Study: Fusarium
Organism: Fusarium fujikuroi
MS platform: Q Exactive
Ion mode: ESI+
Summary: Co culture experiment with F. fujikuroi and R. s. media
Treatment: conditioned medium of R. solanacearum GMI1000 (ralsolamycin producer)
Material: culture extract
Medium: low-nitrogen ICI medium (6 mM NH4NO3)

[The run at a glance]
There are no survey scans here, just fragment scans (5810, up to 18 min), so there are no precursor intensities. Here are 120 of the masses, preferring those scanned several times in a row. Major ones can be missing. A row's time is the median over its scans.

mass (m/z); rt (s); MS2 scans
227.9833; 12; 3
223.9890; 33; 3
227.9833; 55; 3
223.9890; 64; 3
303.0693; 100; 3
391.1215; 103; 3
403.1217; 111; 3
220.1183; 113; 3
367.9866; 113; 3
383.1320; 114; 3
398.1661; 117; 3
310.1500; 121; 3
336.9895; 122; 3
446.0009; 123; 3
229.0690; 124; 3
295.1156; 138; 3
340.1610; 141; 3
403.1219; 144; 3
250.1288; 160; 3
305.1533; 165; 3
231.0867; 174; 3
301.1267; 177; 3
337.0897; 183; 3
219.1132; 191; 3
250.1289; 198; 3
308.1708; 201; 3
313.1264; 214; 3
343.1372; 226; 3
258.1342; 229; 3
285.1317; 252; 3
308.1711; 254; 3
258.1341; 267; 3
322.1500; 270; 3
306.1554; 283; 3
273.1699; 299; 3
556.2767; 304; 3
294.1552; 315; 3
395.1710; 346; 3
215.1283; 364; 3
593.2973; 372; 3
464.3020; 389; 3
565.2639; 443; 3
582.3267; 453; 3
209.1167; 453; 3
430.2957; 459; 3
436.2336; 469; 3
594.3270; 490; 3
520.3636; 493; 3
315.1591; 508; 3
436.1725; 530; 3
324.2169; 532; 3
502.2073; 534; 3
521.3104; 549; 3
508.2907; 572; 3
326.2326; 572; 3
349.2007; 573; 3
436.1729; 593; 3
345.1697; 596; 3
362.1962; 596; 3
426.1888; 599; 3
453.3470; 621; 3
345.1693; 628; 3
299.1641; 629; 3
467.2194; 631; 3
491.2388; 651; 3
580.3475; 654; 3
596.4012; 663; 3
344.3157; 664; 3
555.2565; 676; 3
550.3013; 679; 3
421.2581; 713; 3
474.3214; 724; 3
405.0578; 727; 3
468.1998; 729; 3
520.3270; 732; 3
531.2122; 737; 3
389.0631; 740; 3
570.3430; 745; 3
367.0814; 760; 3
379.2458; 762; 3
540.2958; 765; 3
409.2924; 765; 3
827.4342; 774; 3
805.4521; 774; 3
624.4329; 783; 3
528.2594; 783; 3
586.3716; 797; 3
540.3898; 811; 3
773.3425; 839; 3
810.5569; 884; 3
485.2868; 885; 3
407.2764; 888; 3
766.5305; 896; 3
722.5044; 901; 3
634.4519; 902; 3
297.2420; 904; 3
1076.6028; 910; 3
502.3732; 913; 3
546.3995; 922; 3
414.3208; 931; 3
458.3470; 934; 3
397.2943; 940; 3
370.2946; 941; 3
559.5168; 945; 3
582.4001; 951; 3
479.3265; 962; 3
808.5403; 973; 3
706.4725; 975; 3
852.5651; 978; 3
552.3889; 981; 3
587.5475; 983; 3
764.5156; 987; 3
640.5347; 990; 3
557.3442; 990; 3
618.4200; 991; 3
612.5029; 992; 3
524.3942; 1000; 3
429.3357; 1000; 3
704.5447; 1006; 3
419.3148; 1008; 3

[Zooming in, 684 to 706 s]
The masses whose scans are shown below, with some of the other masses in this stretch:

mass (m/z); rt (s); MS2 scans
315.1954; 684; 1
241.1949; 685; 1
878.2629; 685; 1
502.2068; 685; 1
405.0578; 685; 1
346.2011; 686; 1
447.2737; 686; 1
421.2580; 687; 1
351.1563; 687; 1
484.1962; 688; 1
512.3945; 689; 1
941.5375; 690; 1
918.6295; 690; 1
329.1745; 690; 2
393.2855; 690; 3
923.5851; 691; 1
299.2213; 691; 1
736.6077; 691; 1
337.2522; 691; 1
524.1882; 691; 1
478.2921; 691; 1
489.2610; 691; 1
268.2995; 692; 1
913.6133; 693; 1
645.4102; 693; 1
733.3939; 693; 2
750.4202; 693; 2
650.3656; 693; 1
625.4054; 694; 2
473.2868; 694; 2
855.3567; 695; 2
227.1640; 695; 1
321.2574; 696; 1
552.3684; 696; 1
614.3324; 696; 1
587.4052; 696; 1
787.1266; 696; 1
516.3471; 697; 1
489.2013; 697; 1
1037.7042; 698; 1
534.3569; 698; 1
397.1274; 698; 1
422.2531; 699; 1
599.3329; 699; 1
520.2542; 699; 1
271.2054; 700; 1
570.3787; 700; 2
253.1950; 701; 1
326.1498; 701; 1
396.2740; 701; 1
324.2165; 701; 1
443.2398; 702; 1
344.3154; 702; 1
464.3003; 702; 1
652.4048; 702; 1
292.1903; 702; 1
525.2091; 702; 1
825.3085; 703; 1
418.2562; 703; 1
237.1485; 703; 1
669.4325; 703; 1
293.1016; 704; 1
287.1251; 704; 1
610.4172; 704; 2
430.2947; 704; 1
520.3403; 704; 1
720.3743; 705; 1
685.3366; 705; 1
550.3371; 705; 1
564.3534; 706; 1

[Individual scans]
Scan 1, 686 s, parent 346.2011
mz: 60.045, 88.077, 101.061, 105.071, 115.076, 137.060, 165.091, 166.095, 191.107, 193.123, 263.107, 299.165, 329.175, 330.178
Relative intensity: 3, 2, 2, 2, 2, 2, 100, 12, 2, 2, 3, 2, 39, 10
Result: The ion is C20H28NO4+. (p = 1.00).
Peaks: m/z 329.175 C20H25O4+ (NH3 lost); m/z 165.091 C10H13O2+

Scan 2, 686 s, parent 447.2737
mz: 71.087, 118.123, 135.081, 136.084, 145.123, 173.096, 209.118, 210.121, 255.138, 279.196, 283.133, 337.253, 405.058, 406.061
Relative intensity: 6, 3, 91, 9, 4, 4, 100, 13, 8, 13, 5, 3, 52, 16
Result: C26H39O6+; most likely C26H38O6 as [M+H]+. No structure assigned. (p = 0.99). Likely class: Benzene and substituted derivatives.
Peaks: m/z 279.196 C17H27O3+; m/z 255.138 C17H19O2+; m/z 209.118 C12H17O3+; m/z 173.096 C12H13O+; m/z 145.123 C8H17O2+; m/z 71.087 C5H11+

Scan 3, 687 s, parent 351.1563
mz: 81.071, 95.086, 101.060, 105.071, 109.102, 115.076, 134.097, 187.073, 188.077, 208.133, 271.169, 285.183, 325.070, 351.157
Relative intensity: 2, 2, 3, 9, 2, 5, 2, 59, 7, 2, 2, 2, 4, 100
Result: The ion is C20H24NaO4+. This ion alone may not settle the call. (p = 0.93).
Peaks: m/z 351.157 precursor; m/z 187.073 C10H12NaO2+; m/z 115.076 C6H11O2+; m/z 105.071 C8H9+; m/z 101.060 C5H9O2+

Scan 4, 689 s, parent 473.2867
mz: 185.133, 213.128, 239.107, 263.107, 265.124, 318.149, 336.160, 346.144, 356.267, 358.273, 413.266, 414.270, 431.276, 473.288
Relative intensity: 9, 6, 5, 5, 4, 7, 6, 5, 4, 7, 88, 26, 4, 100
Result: C26H42NaO6+; most likely C26H42O6 as [M+Na]+. No structure assigned. (p = 0.96). Likely class: Steroids and steroid derivatives.
Peaks: m/z 473.288 precursor; m/z 431.276 C24H40NaO5+ (C2H2O lost); m/z 413.266 C24H38NaO4+ (C2H4O2 lost); m/z 239.107 C16H15O2+; m/z 213.128 C15H17O+; m/z 185.133 C14H17+

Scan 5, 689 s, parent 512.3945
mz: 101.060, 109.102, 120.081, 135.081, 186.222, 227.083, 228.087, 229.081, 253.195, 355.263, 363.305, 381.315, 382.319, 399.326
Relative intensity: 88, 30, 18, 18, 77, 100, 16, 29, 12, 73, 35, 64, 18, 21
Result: The ion is C29H54NO6+. (p = 0.91). Likely class: Steroids and steroid derivatives.
Peaks: m/z 399.326 C27H43O2+; m/z 381.315 C27H41O+; m/z 363.305 C27H39+; m/z 253.195 C19H25+; m/z 186.222 C12H28N+; m/z 109.102 C8H13+; m/z 101.060 C5H9O2+

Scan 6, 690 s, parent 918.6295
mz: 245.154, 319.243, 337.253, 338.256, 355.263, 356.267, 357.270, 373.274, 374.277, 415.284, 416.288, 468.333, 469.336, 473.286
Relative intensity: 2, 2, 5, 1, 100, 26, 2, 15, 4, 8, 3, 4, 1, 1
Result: The ion is C52H88NO12+. This ion alone may not settle the call. (p = 0.95).
Peaks: m/z 468.333 C26H46NO6+; m/z 415.284 C26H39O4+; m/z 373.274 C24H37O3+; m/z 355.263 C24H35O2+; m/z 337.253 C24H33O+

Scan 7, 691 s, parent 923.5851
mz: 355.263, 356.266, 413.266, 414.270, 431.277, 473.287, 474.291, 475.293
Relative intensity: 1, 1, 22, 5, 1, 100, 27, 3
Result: Appears at about the same time as scan 4, and the two masses fit one molecule, C26H42O6, as [M+Na]+ there and [2M+Na]+ here. The ion is then C52H84NaO12+.
Peaks: m/z 413.266 C24H38NaO4+

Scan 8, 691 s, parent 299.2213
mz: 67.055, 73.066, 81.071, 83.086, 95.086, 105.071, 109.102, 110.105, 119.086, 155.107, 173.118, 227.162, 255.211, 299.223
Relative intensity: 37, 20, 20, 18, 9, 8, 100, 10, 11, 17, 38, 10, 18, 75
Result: Tentative composition C17H31O4+. (p = 0.79).
Peaks: m/z 299.223 precursor; m/z 173.118 C9H17O3+; m/z 155.107 C9H15O2+; m/z 119.086 C9H11+; m/z 109.102 C8H13+; m/z 105.071 C8H9+; m/z 95.086 C7H11+; m/z 83.086 C6H11+; m/z 81.071 C6H9+; m/z 73.066 C4H9O+; m/z 67.055 C5H7+

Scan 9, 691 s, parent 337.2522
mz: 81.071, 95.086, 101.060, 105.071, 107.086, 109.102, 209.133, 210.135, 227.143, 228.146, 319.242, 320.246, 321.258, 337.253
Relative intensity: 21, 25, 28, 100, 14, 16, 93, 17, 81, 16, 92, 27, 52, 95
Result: Tentative composition C24H33O+. May be an in-source fragment. (p = 0.81).
Peaks: m/z 337.253 precursor; m/z 319.242 C24H31+ (H2O lost); m/z 227.143 C16H19O+; m/z 209.133 C16H17+; m/z 109.102 C8H13+; m/z 107.086 C8H11+; m/z 105.071 C8H9+; m/z 95.086 C7H11+; m/z 81.071 C6H9+

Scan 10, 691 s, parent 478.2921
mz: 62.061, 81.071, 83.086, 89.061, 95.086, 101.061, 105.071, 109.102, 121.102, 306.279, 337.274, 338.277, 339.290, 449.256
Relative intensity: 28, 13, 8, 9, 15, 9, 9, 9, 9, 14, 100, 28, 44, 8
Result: [M+H]+ of LPE 18:2, C23H44NO7P (rule-based lipid annotation).
Peaks: m/z 339.290 C21H39O3+; m/z 337.274 C21H37O3+; m/z 306.279 C20H36NO+; m/z 121.102 C9H13+; m/z 109.102 C8H13+; m/z 105.071 C8H9+; m/z 101.061 C5H9O2+; m/z 95.086 C7H11+; m/z 89.061 C4H9O2+; m/z 83.086 C6H11+; m/z 81.071 C6H9+; m/z 62.061 C2H8NO+

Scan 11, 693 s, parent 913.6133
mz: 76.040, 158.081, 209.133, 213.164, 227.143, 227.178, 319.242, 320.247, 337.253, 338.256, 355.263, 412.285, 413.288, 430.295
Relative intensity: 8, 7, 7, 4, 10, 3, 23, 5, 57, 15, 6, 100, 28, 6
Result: The ion is C52H85N2O11+. (p = 0.96).
Peaks: m/z 430.295 C26H40NO4+; m/z 412.285 C26H38NO3+; m/z 355.263 C24H35O2+; m/z 337.253 C24H33O+; m/z 319.242 C24H31+; m/z 227.143 C16H19O+; m/z 209.133 C16H17+; m/z 158.081 C7H12NO3+; m/z 76.040 C2H6NO2+

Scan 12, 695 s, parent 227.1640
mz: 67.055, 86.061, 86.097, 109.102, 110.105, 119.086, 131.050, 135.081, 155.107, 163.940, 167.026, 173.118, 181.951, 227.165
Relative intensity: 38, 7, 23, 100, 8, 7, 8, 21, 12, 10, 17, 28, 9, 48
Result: Low-mass fragments fit 109.102 C8H13+, 67.055 C5H7+. No confident formula. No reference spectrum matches.

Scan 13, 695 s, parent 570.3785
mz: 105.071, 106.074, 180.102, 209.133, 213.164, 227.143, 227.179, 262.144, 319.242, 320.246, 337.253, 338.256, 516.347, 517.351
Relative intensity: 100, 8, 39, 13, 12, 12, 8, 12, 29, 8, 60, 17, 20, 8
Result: Tentatively COC(=O)C(Cc1ccccc1)NC(=O)CCC(C)C1CCC2C3C(O)CC4CC(O)CCC4(C)C3CC(O)C12C or a related isomer (C34H51NO6, [M+H]+). (p = 0.51). Likely class: Steroids and steroid derivatives.
Ranked candidates for C34H51NO6 [M+H]+: COC(=O)C(Cc1ccccc1)NC(=O)CCC(C)C1CCC2C3C(O)CC4CC(O)CCC4(C)C3CC(O)C12C: 14%; CC(CCC(=O)NCC(=O)OCCc1ccccc1)C1CCC2C3C(O)CC4CC(O)CCC4(C)C3CC(O)C12C (in silico): 7%; none of these: 79%
Peaks: m/z 516.347 C34H46NO3+ (3 H2O lost); m/z 337.253 C24H33O+; m/z 319.242 C24H31+; m/z 262.144 C15H20NO3+; m/z 227.143 C16H19O+; m/z 213.164 C16H21+; m/z 209.133 C16H17+; m/z 180.102 C10H14NO2+; m/z 105.071 C8H9+

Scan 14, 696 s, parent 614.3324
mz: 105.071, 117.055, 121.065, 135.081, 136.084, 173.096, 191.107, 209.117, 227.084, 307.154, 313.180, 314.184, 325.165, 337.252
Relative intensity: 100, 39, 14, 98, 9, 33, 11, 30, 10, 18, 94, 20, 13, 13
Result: Low-mass fragments fit 117.055 C5H9O3+, 105.071 C8H9+. No confident formula. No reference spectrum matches.

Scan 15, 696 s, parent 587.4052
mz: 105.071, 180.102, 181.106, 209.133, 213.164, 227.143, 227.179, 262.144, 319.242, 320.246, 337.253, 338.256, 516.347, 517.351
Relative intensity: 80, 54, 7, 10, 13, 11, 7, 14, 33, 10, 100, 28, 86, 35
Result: Appears at about the same time as scan 13, and the two masses fit one molecule, C34H51NO6, as [M+H]+ there and [M+NH4]+ here. That would make the ion C34H55N2O6+.
Ranked candidates for C34H51NO6 [M+NH4]+: COC(=O)C(Cc1ccccc1)NC(=O)CCC(C)C1CCC2C3C(O)CC4CC(O)CCC4(C)C3CC(O)C12C: 6%; CC(CCC(=O)NCC(=O)OCCc1ccccc1)C1CCC2C3C(O)CC4CC(O)CCC4(C)C3CC(O)C12C (in silico): 5%; none of these: 89%
Peaks: m/z 516.347 C34H46NO3+; m/z 337.253 C24H33O+; m/z 319.242 C24H31+; m/z 262.144 C15H20NO3+; m/z 227.143 C16H19O+; m/z 213.164 C16H21+; m/z 209.133 C16H17+; m/z 180.102 C10H14NO2+; m/z 105.071 C8H9+

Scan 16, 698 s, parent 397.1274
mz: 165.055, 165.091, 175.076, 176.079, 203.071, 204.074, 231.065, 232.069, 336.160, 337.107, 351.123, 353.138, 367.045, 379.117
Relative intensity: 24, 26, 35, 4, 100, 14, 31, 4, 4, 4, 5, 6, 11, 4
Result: The ion is C22H21O7+. (p = 0.99).
Peaks: m/z 379.117 C22H19O6+ (H2O lost); m/z 353.138 C21H21O5+ (CO2 lost); m/z 351.123 C21H19O5+ (CH2O2 lost); m/z 337.107 C20H17O5+ (C2H4O2 lost); m/z 231.065 C13H11O4+; m/z 203.071 C12H11O3+; m/z 175.076 C11H11O2+; m/z 165.091 C10H13O2+; m/z 165.055 C9H9O3+

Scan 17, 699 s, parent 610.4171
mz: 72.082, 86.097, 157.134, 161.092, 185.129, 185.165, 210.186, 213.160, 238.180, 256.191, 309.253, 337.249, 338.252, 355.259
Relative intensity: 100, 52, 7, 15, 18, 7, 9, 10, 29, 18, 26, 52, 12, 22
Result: C31H56N5O7+; most likely C31H55N5O7 as [M+H]+. No structure assigned. (p = 0.98). Likely class: Peptidomimetics.
Peaks: m/z 355.259 C19H35N2O4+; m/z 337.249 C19H33N2O3+; m/z 256.191 C14H26NO3+; m/z 238.180 C14H24NO2+; m/z 213.160 C11H21N2O2+; m/z 210.186 C13H24NO+; m/z 185.165 C10H21N2O+; m/z 185.129 C9H17N2O2+; m/z 161.092 C6H13N2O3+; m/z 157.134 C8H17N2O+; m/z 86.097 C5H12N+; m/z 72.082 C4H10N+

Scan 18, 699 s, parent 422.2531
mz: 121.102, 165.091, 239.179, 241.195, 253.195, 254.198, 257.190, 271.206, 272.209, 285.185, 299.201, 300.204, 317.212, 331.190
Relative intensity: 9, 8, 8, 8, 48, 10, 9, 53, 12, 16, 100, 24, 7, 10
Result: C23H36NO6+; most likely C23H32O6 as [M+NH4]+. No structure assigned. (p = 0.94).
Peaks: m/z 331.190 C20H27O4+ (C3H9NO2 lost); m/z 317.212 C20H29O3+; m/z 299.201 C20H27O2+; m/z 285.185 C19H25O2+; m/z 271.206 C19H27O+; m/z 257.190 C18H25O+; m/z 253.195 C19H25+; m/z 241.195 C18H25+; m/z 239.179 C18H23+; m/z 165.091 C10H13O2+; m/z 121.102 C9H13+

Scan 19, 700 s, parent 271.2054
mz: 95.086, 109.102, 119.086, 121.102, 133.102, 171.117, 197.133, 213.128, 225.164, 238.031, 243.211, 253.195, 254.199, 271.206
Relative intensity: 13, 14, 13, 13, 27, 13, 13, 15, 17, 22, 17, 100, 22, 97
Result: The ion is C19H27O+. (p = 1.00).
Peaks: m/z 271.206 precursor; m/z 253.195 C19H25+ (H2O lost); m/z 243.211 C18H27+ (CO lost); m/z 225.164 C17H21+ (C2H6O lost); m/z 213.128 C15H17O+ (C4H10 lost); m/z 197.133 C15H17+ (C4H10O lost); m/z 171.117 C13H15+; m/z 133.102 C10H13+; m/z 121.102 C9H13+; m/z 119.086 C9H11+; m/z 109.102 C8H13+; m/z 95.086 C7H11+

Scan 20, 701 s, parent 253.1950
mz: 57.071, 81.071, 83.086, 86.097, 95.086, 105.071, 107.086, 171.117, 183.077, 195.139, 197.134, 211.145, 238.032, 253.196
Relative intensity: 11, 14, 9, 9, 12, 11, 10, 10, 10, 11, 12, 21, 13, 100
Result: Precursor loses C4H8 to 197.134. Low-mass fragments fit 171.117 C13H15+, 107.086 C8H11+, 105.071 C8H9+, 95.086 C7H11+, 83.086 C6H11+, 81.071 C6H9+. No confident formula. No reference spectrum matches.

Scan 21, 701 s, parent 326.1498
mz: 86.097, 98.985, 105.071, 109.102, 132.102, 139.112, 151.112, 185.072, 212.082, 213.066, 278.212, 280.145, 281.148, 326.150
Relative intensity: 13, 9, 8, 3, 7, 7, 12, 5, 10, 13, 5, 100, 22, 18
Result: C18H20N3O3+; most likely C18H19N3O3 as [M+H]+. No structure assigned. (p = 0.99).
Ranked candidates for C18H19N3O3 [M+H]+: CCC(C)C(NC(=O)c1cc2c(cn1)[nH]c1ccccc12)C(=O)O: 14%; none of these: 86%
Peaks: m/z 326.150 precursor; m/z 280.145 C17H18N3O+ (CH2O2 lost); m/z 213.066 C12H9N2O2+; m/z 212.082 C12H10N3O+; m/z 185.072 C11H9N2O+; m/z 151.112 C10H15O+; m/z 139.112 C9H15O+; m/z 132.102 C6H14NO2+; m/z 105.071 C8H9+; m/z 86.097 C5H12N+

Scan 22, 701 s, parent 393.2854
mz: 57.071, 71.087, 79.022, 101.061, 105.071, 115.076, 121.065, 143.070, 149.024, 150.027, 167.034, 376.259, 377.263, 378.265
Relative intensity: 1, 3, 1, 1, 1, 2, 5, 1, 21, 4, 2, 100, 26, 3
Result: Tentative composition C21H37N4O3+. (p = 0.64).
Ranked candidates for C21H33N3O3 [M+NH4]+: CC(C)(C)C(=O)Nc1cc(NC(=O)C(C)(C)C)cc(NC(=O)C(C)(C)C)c1: 25%; none of these: 75%
Peaks: m/z 376.259 C21H34N3O3+ (NH3 lost); m/z 149.024 C8H5O3+

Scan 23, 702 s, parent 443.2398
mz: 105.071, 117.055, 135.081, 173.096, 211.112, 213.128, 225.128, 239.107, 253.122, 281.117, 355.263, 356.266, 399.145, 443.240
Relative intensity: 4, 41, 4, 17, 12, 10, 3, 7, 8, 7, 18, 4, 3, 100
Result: Tentative composition C24H36NaO6+. (p = 0.84).
Peaks: m/z 443.240 precursor; m/z 239.107 C16H15O2+; m/z 225.128 C16H17O+; m/z 213.128 C15H17O+; m/z 211.112 C15H15O+; m/z 173.096 C12H13O+; m/z 117.055 C5H9O3+; m/z 105.071 C8H9+

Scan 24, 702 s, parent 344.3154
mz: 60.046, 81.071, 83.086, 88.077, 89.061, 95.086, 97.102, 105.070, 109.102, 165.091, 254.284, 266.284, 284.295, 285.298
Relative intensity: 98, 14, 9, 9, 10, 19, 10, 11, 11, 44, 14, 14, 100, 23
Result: C20H42NO3+; most likely C20H41NO3 as [M+H]+. No structure assigned. (p = 0.77).
Peaks: m/z 284.295 C18H38NO+ (C2H4O2 lost); m/z 266.284 C18H36N+ (C2H6O3 lost); m/z 254.284 C17H36N+ (C3H6O3 lost); m/z 109.102 C8H13+; m/z 105.070 C8H9+; m/z 97.102 C7H13+; m/z 95.086 C7H11+; m/z 88.077 C4H10NO+; m/z 83.086 C6H11+; m/z 81.071 C6H9+; m/z 60.046 C2H6NO+

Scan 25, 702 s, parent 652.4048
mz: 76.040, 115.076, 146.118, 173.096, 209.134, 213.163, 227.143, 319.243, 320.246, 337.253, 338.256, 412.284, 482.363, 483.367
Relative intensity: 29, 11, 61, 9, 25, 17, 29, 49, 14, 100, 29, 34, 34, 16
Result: Tentative composition C35H58NO10+. A better scan would help confirm this. (p = 0.80).
Peaks: m/z 482.363 C31H48NO3+; m/z 412.284 C26H38NO3+; m/z 337.253 C24H33O+; m/z 319.243 C24H31+; m/z 227.143 C16H19O+; m/z 213.163 C16H21+; m/z 209.134 C16H17+; m/z 173.096 C12H13O+; m/z 146.118 C7H16NO2+; m/z 115.076 C6H11O2+; m/z 76.040 C2H6NO2+

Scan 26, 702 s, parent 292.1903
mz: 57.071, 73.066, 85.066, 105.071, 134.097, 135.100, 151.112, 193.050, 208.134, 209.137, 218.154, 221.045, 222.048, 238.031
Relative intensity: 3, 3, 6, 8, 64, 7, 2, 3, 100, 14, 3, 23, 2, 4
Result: C17H26NO3+; most likely C17H25NO3 as [M+H]+. No structure assigned. (p = 1.00).
Peaks: m/z 208.134 C12H18NO2+ (C5H8O lost); m/z 134.097 C9H12N+; m/z 105.071 C8H9+; m/z 85.066 C5H9O+

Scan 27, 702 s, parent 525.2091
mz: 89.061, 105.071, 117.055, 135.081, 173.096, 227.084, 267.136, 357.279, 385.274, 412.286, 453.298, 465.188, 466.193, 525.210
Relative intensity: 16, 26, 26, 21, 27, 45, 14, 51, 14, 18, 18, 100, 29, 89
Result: C27H34NaO9+; most likely C27H34O9 as [M+Na]+. No structure assigned. (p = 0.77).
Peaks: m/z 525.210 precursor; m/z 465.188 C25H30NaO7+ (C2H4O2 lost); m/z 267.136 C16H20NaO2+; m/z 173.096 C12H13O+; m/z 117.055 C5H9O3+; m/z 105.071 C8H9+; m/z 89.061 C4H9O2+

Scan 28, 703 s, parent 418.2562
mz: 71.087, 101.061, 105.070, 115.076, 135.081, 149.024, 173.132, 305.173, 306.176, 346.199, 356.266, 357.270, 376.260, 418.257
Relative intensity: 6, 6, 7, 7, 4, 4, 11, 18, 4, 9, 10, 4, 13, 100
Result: C22H37NNaO5+; most likely C22H37NO5 as [M+Na]+. No structure assigned. (p = 0.84).
Peaks: m/z 418.257 precursor; m/z 346.199 C18H29NNaO4+ (C4H8O lost); m/z 305.173 C16H26NaO4+; m/z 173.132 C13H17+; m/z 149.024 C8H5O3+; m/z 115.076 C6H11O2+; m/z 105.070 C8H9+; m/z 101.061 C5H9O2+; m/z 71.087 C5H11+

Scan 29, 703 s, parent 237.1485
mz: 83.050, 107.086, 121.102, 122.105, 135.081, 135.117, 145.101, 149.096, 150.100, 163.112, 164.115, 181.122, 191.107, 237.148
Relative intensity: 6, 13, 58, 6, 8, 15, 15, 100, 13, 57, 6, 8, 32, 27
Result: The ion is C14H21O3+. (p = 1.00).
Peaks: m/z 237.148 precursor; m/z 191.107 C12H15O2+ (C2H6O lost); m/z 181.122 C11H17O2+ (C3H4O lost); m/z 163.112 C11H15O+ (C3H6O2 lost); m/z 149.096 C10H13O+ (C4H8O2 lost); m/z 145.101 C11H13+ (C3H8O3 lost); m/z 135.117 C10H15+; m/z 121.102 C9H13+; m/z 107.086 C8H11+; m/z 83.050 C5H7O+

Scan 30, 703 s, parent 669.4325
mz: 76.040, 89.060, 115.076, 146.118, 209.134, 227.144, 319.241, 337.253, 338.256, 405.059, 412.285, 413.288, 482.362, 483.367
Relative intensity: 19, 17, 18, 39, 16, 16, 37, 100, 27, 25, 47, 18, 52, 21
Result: Low-mass fragments fit 89.060 C4H9O2+, 76.040 C2H6NO2+. Possible markers: 89.060 (polyethylene glycol unit). Formula candidates: C35H61N2O10+, score 0.13. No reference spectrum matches.

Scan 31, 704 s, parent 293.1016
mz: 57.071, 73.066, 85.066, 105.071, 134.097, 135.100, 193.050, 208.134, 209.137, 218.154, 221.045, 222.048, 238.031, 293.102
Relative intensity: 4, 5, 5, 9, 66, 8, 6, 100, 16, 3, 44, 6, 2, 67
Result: Tentative composition C15H17O6+. Much of the strong signal is not assigned to this ion.

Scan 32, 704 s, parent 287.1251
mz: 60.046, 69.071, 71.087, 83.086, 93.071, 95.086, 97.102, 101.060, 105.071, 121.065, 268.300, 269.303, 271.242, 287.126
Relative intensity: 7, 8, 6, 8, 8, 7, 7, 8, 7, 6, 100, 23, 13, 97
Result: Tentative composition C15H20NaO4+. Much of the strong signal is not assigned to this ion.

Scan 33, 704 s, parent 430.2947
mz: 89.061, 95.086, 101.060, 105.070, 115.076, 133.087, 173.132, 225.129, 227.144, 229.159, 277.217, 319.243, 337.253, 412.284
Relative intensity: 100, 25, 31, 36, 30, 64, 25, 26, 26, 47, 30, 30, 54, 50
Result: glycocholic acid, CC(CCC(=O)NCC(=O)O)C1CCC2C3C(O)CC4CC(O)CCC4(C)C3CC(O)C12C or a close isomer (C26H43NO6, [M+H-2H2O]+). (p = 0.93). Likely class: Steroids and steroid derivatives.
Ranked candidates: glycocholic acid, CC(CCC(=O)NCC(=O)O)C1CCC2C3C(O)CC4CC(O)CCC4(C)C3CC(O)C12C as [M+H-2H2O]+: 44%; CC(CCC(=O)NCC(=O)O)C1CCC2C3(O)CCC4CC(O)CCC4(C)C3CC(O)C12C as [M+H-2H2O]+: 13%; glycohyocholic acid, CC(CCC(=O)NCC(=O)O)C1CCC2C3C(O)C(O)C4CC(O)CCC4(C)C3CCC12C as [M+H-2H2O]+: 8%; CC(CCC(=O)NCC(=O)O)C1CCC2C3C(O)C=C4CC(O)CCC4(C)C3CCC12C as [M+H-H2O]+: 6%; none of these: 29%
Peaks: m/z 412.284 C26H38NO3+ (H2O lost); m/z 337.253 C24H33O+ (C2H7NO3 lost); m/z 319.243 C24H31+; m/z 277.217 C18H29O2+; m/z 229.159 C16H21O+; m/z 227.144 C16H19O+; m/z 225.129 C16H17O+; m/z 173.132 C13H17+; m/z 115.076 C6H11O2+; m/z 105.070 C8H9+; m/z 101.060 C5H9O2+; m/z 95.086 C7H11+

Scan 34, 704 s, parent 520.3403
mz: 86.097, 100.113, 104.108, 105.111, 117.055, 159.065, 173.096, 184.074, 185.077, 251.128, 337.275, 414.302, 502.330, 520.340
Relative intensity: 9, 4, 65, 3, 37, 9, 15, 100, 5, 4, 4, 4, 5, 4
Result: Level 3: LPC 18:2 | C26H50NO7P | [M+H]+. Double-bond position and branching are not determined.
Peaks: m/z 520.340 precursor; m/z 502.330 C26H49NO6P+ (H2O lost); m/z 414.302 C26H40NO3+; m/z 337.275 C21H37O3+; m/z 251.128 C14H19O4+; m/z 184.074 C5H15NO4P+; m/z 173.096 C12H13O+; m/z 159.065 C7H11O4+; m/z 117.055 C5H9O3+; m/z 104.108 C5H14NO+; m/z 86.097 C5H12N+

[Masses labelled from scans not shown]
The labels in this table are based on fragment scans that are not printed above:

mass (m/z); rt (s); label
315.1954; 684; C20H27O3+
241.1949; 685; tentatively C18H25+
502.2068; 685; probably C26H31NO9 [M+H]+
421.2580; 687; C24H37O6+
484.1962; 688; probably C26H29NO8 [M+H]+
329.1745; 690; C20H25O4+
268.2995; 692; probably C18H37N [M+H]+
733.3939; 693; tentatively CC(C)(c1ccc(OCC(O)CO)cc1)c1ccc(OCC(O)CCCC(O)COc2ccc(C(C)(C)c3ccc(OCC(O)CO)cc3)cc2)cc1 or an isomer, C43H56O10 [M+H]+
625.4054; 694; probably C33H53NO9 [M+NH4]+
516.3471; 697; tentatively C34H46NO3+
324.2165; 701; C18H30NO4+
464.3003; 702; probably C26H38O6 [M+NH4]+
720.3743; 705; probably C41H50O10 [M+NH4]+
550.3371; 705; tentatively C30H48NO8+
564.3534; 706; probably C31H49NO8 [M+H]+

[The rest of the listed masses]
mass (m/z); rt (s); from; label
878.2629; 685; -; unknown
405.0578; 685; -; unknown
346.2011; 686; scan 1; C20H28NO4+
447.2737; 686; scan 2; probably C26H38O6 [M+H]+
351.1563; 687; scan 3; probably C20H24NaO4+
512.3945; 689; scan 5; C29H54NO6+
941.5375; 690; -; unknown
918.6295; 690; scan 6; probably C52H88NO12+
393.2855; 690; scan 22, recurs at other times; tentatively C21H37N4O3+ (perhaps background, or a peak's tail)
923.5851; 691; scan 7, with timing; probably [2M+Na]+ of the molecule that gives 473.2868 (C26H42O6)
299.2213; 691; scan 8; tentatively C17H31O4+
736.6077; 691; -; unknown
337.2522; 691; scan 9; tentatively C24H33O+
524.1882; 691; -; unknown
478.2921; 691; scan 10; LPE 18:2, C23H44NO7P [M+H]+
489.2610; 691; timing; probably [M+K]+ of the molecule that gives 473.2868 (C26H42O6)
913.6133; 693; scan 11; C52H85N2O11+
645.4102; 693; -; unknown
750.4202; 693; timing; probably [M+NH4]+ of the molecule that gives 733.3939 (C43H56O10)
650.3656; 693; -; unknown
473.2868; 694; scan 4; probably C26H42O6 [M+Na]+
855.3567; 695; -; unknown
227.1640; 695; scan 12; unknown
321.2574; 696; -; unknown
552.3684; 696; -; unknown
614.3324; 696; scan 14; unknown
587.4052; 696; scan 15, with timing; probably [M+NH4]+ of the molecule that gives 570.3787 (C34H51NO6)
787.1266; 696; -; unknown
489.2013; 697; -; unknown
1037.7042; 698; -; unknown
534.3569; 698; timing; probably [M+H-2H2O]+ of the molecule that gives 570.3787 (C34H51NO6)
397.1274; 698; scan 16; C22H21O7+
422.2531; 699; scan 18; probably C23H32O6 [M+NH4]+
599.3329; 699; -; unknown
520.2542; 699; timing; probably [M+NH4]+ of the molecule that gives 525.2091 (C27H34O9)
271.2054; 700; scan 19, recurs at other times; C19H27O+ (perhaps background, or a peak's tail)
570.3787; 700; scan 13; tentatively COC(=O)C(Cc1ccccc1)NC(=O)CCC(C)C1CCC2C3C(O)CC4CC(O)CCC4(C)C3CC(O)C12C or an isomer, C34H51NO6 [M+H]+
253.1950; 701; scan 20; unknown
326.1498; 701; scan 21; probably C18H19N3O3 [M+H]+
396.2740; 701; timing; probably [M+H]+ of the molecule that gives 418.2562 (C22H37NO5)
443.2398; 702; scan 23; tentatively C24H36NaO6+
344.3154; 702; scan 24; probably C20H41NO3 [M+H]+
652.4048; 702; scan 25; tentatively C35H58NO10+
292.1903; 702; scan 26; probably C17H25NO3 [M+H]+
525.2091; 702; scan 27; probably C27H34O9 [M+Na]+
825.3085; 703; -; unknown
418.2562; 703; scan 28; probably C22H37NO5 [M+Na]+
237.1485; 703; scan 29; C14H21O3+
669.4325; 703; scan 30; unknown
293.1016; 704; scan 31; tentatively C15H17O6+ (the spectrum may be mixed)
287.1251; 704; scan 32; tentatively C15H20NaO4+ (the spectrum may be mixed)
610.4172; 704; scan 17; probably C31H55N5O7 [M+H]+
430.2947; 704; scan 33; glycocholic acid or an isomer, C26H43NO6 [M+H-2H2O]+
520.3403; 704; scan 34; LPC 18:2, C26H50NO7P [M+H]+
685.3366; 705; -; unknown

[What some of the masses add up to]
- At 693 s, 2 masses probably come from one molecule, tentatively CC(C)(c1ccc(OCC(O)CO)cc1)c1ccc(OCC(O)CCCC(O)COc2ccc(C(C)(C)c3ccc(OCC(O)CO)cc3)cc2)cc1 or an isomer (C43H56O10): 733.3939 [M+H]+ and 750.4202 [M+NH4]+.
- At 694 s, 3 masses probably come from one molecule, C26H42O6: 473.2868 [M+Na]+, 489.2610 [M+K]+ and 923.5851 [2M+Na]+.
- At 700 s, 3 masses probably come from one molecule, tentatively COC(=O)C(Cc1ccccc1)NC(=O)CCC(C)C1CCC2C3C(O)CC4CC(O)CCC4(C)C3CC(O)C12C or an isomer (C34H51NO6): 570.3787 [M+H]+, 587.4052 [M+NH4]+ and 534.3569 [M+H-2H2O]+.
- At 702 s, 2 masses probably come from one molecule, C27H34O9: 525.2091 [M+Na]+ and 520.2542 [M+NH4]+.
- At 703 s, 2 masses probably come from one molecule, C22H37NO5: 418.2562 [M+Na]+ and 396.2740 [M+H]+.